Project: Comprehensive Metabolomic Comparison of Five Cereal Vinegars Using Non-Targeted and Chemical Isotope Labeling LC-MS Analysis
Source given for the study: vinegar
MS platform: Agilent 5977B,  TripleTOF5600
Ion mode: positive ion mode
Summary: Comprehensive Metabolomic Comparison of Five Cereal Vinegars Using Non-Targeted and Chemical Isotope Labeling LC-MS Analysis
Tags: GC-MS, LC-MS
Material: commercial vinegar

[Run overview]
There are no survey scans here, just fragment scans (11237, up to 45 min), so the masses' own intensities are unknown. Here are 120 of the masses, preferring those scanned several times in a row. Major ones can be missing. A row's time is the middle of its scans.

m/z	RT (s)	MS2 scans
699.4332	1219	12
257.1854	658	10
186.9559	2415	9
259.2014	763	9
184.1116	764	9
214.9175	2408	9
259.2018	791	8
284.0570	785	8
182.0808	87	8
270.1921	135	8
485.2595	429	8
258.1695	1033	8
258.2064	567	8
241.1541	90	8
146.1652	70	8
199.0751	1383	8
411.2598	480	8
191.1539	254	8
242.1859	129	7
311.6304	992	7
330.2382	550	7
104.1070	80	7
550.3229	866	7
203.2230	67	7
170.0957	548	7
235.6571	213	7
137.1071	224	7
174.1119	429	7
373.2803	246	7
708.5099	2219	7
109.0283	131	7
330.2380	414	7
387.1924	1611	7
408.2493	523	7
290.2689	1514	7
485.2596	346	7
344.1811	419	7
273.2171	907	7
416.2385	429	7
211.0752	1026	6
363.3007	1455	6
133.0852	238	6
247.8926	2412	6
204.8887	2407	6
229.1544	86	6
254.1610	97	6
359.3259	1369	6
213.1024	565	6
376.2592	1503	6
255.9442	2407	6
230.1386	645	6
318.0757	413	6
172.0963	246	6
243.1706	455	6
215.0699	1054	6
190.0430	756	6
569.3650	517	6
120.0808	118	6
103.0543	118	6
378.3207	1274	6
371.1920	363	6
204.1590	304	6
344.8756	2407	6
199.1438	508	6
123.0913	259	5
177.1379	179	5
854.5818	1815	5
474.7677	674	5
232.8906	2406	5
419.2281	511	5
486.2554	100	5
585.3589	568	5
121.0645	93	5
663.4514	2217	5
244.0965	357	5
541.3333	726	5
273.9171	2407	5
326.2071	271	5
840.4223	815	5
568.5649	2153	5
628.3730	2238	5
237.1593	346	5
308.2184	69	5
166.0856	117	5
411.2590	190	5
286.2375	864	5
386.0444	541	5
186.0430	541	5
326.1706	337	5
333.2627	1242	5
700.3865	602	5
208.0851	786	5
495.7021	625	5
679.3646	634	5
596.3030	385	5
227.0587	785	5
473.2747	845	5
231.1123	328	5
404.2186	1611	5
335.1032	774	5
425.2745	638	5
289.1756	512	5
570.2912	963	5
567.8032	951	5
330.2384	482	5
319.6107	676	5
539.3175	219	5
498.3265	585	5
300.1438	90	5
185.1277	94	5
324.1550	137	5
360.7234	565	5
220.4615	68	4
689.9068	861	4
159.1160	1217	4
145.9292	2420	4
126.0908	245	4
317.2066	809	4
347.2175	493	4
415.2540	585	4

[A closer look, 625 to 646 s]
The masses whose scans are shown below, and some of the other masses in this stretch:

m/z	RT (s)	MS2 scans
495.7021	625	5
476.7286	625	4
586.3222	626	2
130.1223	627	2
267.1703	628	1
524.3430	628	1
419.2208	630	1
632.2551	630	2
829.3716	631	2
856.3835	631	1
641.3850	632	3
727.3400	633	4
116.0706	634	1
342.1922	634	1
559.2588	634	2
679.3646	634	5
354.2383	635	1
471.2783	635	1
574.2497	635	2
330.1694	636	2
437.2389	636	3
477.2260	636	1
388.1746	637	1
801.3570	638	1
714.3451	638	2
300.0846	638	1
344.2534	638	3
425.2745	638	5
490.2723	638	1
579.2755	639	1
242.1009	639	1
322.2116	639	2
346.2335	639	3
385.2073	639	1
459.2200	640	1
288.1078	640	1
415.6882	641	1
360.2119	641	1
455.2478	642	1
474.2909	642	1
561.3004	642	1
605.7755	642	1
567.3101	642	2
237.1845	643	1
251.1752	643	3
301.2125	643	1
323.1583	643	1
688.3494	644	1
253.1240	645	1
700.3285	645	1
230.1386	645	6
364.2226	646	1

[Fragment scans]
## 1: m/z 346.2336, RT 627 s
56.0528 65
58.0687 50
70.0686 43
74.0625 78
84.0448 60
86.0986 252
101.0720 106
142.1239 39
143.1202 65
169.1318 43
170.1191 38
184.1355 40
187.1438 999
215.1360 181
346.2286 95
Ion C16H32N3O5+, likely [M+H]+ of C16H31N3O5; structure open. A better scan would help confirm this.
Ranked candidates for C16H31N3O5 [M+H]+:
  Thr-Ile-Ile, CCC(C)C(NC(=O)C(NC(=O)C(N)C(C)O)C(C)CC)C(=O)O (10%)
  Thr-Ile-Leu, CCC(C)C(NC(=O)C(N)C(C)O)C(=O)NC(CC(C)C)C(=O)O (6%)
  Thr-Leu-Ile, CCC(C)C(NC(=O)C(CC(C)C)NC(=O)C(N)C(C)O)C(=O)O (4%)
  other (80%)
Peaks:
  84.0448: C4H6NO+
  101.0720: C4H9N2O+
  187.1438: C9H19N2O2+

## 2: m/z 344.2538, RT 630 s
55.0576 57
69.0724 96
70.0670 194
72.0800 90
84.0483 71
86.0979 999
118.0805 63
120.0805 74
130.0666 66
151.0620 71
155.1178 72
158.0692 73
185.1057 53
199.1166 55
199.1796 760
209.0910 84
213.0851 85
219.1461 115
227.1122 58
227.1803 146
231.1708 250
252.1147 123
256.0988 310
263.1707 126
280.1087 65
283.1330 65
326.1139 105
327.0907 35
Ion C17H34N3O4+, likely [M+H]+ of C17H33N3O4; structure open.

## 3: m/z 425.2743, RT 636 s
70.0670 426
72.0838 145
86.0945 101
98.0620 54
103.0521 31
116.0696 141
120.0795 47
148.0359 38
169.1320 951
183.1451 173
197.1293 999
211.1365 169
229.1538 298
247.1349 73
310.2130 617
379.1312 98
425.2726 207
Ion C21H37N4O5+, likely [M+H]+ of C21H36N4O5; structure open. A better scan would help confirm this.
Ranked candidates for C21H36N4O5 [M+H]+:
  CC(C)CC(N)C(=O)N1CCCC1C(=O)NC(C(=O)N1CCCC1C(=O)O)C(C)C (in silico) (10%)
  CCC(C)C(N)C(=O)N1CCCC1C(=O)NC(C(=O)N1CCCC1C(=O)O)C(C)C (in silico) (3%)
  other (87%)
Peaks:
  197.1293: C10H17N2O2+
  211.1365: C15H17N+•
  229.1538: C11H21N2O3+
  247.1349: C15H19O3+
  310.2130: C16H28N3O3+
  425.2726: precursor

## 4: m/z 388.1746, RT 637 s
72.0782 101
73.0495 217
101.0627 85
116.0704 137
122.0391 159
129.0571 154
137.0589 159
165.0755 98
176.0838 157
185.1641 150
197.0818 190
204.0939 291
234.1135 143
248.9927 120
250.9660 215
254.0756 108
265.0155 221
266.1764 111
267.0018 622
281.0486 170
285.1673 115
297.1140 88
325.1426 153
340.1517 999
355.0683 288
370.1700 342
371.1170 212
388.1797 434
Fragments with one fitting formula: 116.0704 C5H10NO2+. Formula: undetermined. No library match.

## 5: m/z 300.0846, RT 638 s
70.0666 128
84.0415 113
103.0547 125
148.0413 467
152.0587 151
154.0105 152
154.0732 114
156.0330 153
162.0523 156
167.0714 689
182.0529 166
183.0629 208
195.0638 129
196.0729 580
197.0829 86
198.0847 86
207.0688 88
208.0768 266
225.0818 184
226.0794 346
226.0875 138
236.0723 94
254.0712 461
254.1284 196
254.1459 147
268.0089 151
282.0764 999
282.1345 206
Best ion formula, uncertain: C16H14NO5+.

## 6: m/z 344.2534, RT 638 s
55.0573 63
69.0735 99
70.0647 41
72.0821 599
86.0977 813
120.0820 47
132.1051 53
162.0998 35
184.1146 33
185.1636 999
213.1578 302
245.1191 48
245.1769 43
Ion formula C17H34N3O4+; adduct and structure open. A better scan would help confirm this.

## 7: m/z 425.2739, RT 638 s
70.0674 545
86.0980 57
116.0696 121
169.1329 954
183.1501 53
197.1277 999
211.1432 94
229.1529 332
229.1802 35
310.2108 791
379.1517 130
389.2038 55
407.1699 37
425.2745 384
Best ion formula, uncertain: C21H37N4O5+. A better scan would help confirm this.
Peaks:
  169.1329: C9H17N2O+
  183.1501: C10H19N2O+
  197.1277: C10H17N2O2+
  211.1432: C11H19N2O2+
  425.2745: precursor

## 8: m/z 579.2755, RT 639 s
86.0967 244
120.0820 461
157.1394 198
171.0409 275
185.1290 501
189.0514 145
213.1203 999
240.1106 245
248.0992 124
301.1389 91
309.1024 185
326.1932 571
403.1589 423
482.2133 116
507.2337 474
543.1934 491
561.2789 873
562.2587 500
Fragments with one fitting formula: 120.0820 C8H10N+, 86.0967 C5H12N+. Formula: undetermined. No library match.

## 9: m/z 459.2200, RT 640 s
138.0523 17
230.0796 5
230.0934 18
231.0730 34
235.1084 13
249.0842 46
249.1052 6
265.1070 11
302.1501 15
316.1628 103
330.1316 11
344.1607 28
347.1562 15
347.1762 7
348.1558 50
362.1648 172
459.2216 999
Ion C21H32N4NaO6+, likely [M+Na]+ of C21H32N4O6; structure open. Another ion of the same compound would help confirm this.
Peaks:
  316.1628: C15H23N3NaO3+
  330.1316: C16H21NNaO5+
  347.1562: C16H24N2NaO5+
  459.2216: precursor

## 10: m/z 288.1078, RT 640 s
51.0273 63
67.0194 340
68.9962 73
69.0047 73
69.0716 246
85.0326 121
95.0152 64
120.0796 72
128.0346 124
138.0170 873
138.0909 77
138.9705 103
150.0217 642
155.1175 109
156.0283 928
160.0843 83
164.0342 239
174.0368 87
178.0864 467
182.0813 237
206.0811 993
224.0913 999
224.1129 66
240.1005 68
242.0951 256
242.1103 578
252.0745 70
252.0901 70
Ion C12H18NO7+, likely [M+H]+ of C12H17NO7; structure open.
Peaks:
  68.9962: C3HO2+
  128.0346: C5H6NO3+
  138.0909: C8H12NO+
  178.0864: C10H12NO2+
  182.0813: C9H12NO3+
  206.0811: C11H12NO3+
  224.0913: C11H14NO4+

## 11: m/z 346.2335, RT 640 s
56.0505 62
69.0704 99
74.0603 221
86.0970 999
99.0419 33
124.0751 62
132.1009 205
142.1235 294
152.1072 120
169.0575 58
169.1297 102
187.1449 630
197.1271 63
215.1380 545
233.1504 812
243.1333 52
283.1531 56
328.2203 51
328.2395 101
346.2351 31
Ion C16H32N3O5+, likely [M+H]+ of C16H31N3O5; structure open.
Ranked candidates for C16H31N3O5 [M+H]+:
  Thr-Ile-Ile, CCC(C)C(NC(=O)C(NC(=O)C(N)C(C)O)C(C)CC)C(=O)O (13%)
  Thr-Ile-Leu, CCC(C)C(NC(=O)C(N)C(C)O)C(=O)NC(CC(C)C)C(=O)O (7%)
  Thr-Leu-Ile, CCC(C)C(NC(=O)C(CC(C)C)NC(=O)C(N)C(C)O)C(=O)O (5%)
  other (75%)
Peaks:
  56.0505: C3H6N+
  69.0704: C5H9+
  74.0603: C3H8NO+
  86.0970: C5H12N+
  124.0751: C7H10NO+
  142.1235: C8H16NO+
  152.1072: C9H14NO+
  187.1449: C9H19N2O2+
  215.1380: C10H19N2O3+
  233.1504: C10H21N2O4+
  243.1333: C11H19N2O4+
  346.2351: precursor

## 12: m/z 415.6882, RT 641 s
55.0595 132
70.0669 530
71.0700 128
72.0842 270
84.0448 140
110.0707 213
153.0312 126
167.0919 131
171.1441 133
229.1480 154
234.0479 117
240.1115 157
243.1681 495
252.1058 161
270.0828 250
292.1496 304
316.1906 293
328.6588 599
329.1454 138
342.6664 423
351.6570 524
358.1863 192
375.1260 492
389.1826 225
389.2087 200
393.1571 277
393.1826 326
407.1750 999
Fragments with one fitting formula: 84.0448 C4H6NO+. Formula: undetermined. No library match.

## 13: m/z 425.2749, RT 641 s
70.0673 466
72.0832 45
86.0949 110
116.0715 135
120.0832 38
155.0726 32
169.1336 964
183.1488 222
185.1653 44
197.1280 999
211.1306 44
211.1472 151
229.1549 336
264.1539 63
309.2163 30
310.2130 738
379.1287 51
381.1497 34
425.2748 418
Ion C21H37N4O5+, likely [M+H]+ of C21H36N4O5; structure open. Class: Polypeptides.
Peaks:
  116.0715: C5H10NO2+
  169.1336: C9H17N2O+
  183.1488: C10H19N2O+
  185.1653: C10H21N2O+
  197.1280: C10H17N2O2+
  211.1306: C7H19N2O5+
  211.1472: C16H19+
  229.1549: C11H21N2O3+
  310.2130: C16H28N3O3+
  425.2748: precursor

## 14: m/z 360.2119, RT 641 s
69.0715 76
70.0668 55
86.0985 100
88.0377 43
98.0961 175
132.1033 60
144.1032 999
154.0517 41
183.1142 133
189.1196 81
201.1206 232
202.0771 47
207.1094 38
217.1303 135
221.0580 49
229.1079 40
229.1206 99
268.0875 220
Best ion formula, uncertain: C16H30N3O6+. This spectrum alone may not be enough to confirm it.
Peaks:
  98.0961: C6H12N+
  144.1032: C7H14NO2+
  183.1142: C9H15N2O2+

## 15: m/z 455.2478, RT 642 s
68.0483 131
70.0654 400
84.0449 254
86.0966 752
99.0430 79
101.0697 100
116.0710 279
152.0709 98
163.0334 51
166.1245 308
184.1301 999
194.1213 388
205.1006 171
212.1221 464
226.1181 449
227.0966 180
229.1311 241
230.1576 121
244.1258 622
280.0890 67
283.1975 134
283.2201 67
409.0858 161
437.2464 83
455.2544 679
Best ion formula, uncertain: C21H35N4O7+. Another ion of the same compound would help confirm this.
Peaks:
  70.0654: C4H8N+
  84.0449: C4H6NO+
  86.0966: C5H12N+
  116.0710: C5H10NO2+
  152.0709: C8H10NO2+
  205.1006: C16H13+
  226.1181: C10H16N3O3+
  244.1258: C19H16+•
  283.1975: C10H27N4O5+
  455.2544: precursor

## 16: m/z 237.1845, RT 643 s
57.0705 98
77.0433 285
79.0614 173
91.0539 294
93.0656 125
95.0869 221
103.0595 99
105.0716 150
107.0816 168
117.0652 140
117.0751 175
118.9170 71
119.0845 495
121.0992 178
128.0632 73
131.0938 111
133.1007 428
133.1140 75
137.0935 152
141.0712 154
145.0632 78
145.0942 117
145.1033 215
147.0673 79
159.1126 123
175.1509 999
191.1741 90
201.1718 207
Ion formula C15H25O2+; adduct and structure open. Some main peaks are unassigned, so the spectrum may be mixed.

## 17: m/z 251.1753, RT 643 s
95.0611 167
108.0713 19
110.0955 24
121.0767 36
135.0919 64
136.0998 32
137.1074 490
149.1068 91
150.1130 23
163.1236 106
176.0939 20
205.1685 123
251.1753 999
Ion C14H23N2O2+, likely [M+H]+ of C14H22N2O2; structure open.
Peaks:
  95.0611: C5H7N2+
  121.0767: C7H9N2+
  135.0919: C8H11N2+
  137.1074: C8H13N2+
  149.1068: C9H13N2+
  163.1236: C10H15N2+
  251.1753: precursor

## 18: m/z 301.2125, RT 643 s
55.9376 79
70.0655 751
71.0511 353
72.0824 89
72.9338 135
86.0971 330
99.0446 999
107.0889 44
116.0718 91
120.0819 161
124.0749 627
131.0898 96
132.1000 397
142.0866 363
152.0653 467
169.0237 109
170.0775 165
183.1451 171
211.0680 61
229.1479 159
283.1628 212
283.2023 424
Ion formula C15H29N2O4+; adduct and structure open.
Peaks:
  70.0655: C4H8N+
  86.0971: C5H12N+
  99.0446: C5H7O2+
  116.0718: C5H10NO2+
  120.0819: C8H10N+
  124.0749: C7H10NO+
  142.0866: C7H12NO2+
  229.1479: C15H19NO+•
  283.2023: C15H27N2O3+

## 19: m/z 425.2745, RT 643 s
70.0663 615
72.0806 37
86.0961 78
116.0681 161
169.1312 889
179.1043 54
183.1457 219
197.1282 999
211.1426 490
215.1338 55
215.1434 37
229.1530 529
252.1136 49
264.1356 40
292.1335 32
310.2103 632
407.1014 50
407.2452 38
Fragments with one fitting formula: 86.0961 C5H12N+, 70.0663 C4H8N+. Formula: undetermined. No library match.

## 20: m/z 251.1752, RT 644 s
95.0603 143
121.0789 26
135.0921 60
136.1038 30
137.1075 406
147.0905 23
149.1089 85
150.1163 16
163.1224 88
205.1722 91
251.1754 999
Ion C14H23N2O2+, likely [M+H]+ of C14H22N2O2; structure open.
Peaks:
  95.0603: C5H7N2+
  135.0921: C8H11N2+
  137.1075: C8H13N2+
  163.1224: C10H15N2+
  251.1754: precursor

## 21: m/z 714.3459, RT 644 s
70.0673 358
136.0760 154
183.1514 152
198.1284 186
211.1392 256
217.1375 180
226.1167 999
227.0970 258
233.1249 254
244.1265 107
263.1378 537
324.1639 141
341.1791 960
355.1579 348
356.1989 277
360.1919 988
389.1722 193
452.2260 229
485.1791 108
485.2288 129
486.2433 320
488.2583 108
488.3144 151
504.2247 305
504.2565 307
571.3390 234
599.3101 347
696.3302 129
Ion C34H48N7O10+, likely [M+H]+ of C34H47N7O10; structure open. A better scan would help confirm this.
Peaks:
  136.0760: C8H10NO+
  198.1284: C14H16N+
  233.1249: C8H17N4O4+
  244.1265: C5H18N5O6+
  485.2288: C26H33N2O7+
  486.2433: C22H36N3O9+
  599.3101: C31H43N4O8+

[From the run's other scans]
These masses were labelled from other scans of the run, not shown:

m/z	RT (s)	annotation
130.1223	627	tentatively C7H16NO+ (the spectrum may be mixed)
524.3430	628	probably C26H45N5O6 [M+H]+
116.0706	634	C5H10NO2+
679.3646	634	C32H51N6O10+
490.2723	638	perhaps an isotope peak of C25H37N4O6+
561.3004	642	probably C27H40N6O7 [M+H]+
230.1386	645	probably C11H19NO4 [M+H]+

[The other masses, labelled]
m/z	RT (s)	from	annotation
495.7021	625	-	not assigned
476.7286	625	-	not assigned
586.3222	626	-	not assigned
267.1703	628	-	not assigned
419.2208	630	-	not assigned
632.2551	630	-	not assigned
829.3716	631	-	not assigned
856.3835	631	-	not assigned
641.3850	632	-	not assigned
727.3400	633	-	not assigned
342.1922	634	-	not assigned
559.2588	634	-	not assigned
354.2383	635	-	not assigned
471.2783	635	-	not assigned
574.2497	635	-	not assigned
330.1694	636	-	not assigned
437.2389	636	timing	probably [M+H]+ of the molecule that gives 459.2200 (C21H32N4O6)
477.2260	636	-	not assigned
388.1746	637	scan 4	not assigned
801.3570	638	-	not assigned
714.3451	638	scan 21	probably C34H47N7O10 [M+H]+
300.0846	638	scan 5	tentatively C16H14NO5+
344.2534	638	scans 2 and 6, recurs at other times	probably C17H33N3O4 [M+H]+ (perhaps background, or a peak's tail)
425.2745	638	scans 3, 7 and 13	probably C21H36N4O5 [M+H]+
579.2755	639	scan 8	not assigned
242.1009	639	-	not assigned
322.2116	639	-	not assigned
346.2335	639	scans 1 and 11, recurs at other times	probably C16H31N3O5 [M+H]+ (perhaps background, or a peak's tail)
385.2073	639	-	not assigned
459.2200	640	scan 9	probably C21H32N4O6 [M+Na]+
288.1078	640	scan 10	probably C12H17NO7 [M+H]+
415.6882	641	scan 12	not assigned
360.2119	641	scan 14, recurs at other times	tentatively C16H30N3O6+ (perhaps background, or a peak's tail)
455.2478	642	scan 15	tentatively C21H35N4O7+
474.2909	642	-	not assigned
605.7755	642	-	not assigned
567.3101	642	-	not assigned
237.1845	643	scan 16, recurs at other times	probably C15H25O2+ (the spectrum may be mixed) (perhaps background, or a peak's tail)
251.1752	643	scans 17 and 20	probably C14H22N2O2 [M+H]+
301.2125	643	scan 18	C15H29N2O4+
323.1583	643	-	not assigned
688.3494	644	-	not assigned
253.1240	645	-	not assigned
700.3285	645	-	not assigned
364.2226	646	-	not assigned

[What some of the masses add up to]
- At 640 s, 2 masses probably come from one molecule, C21H32N4O6: 459.2200 [M+Na]+ and 437.2389 [M+H]+.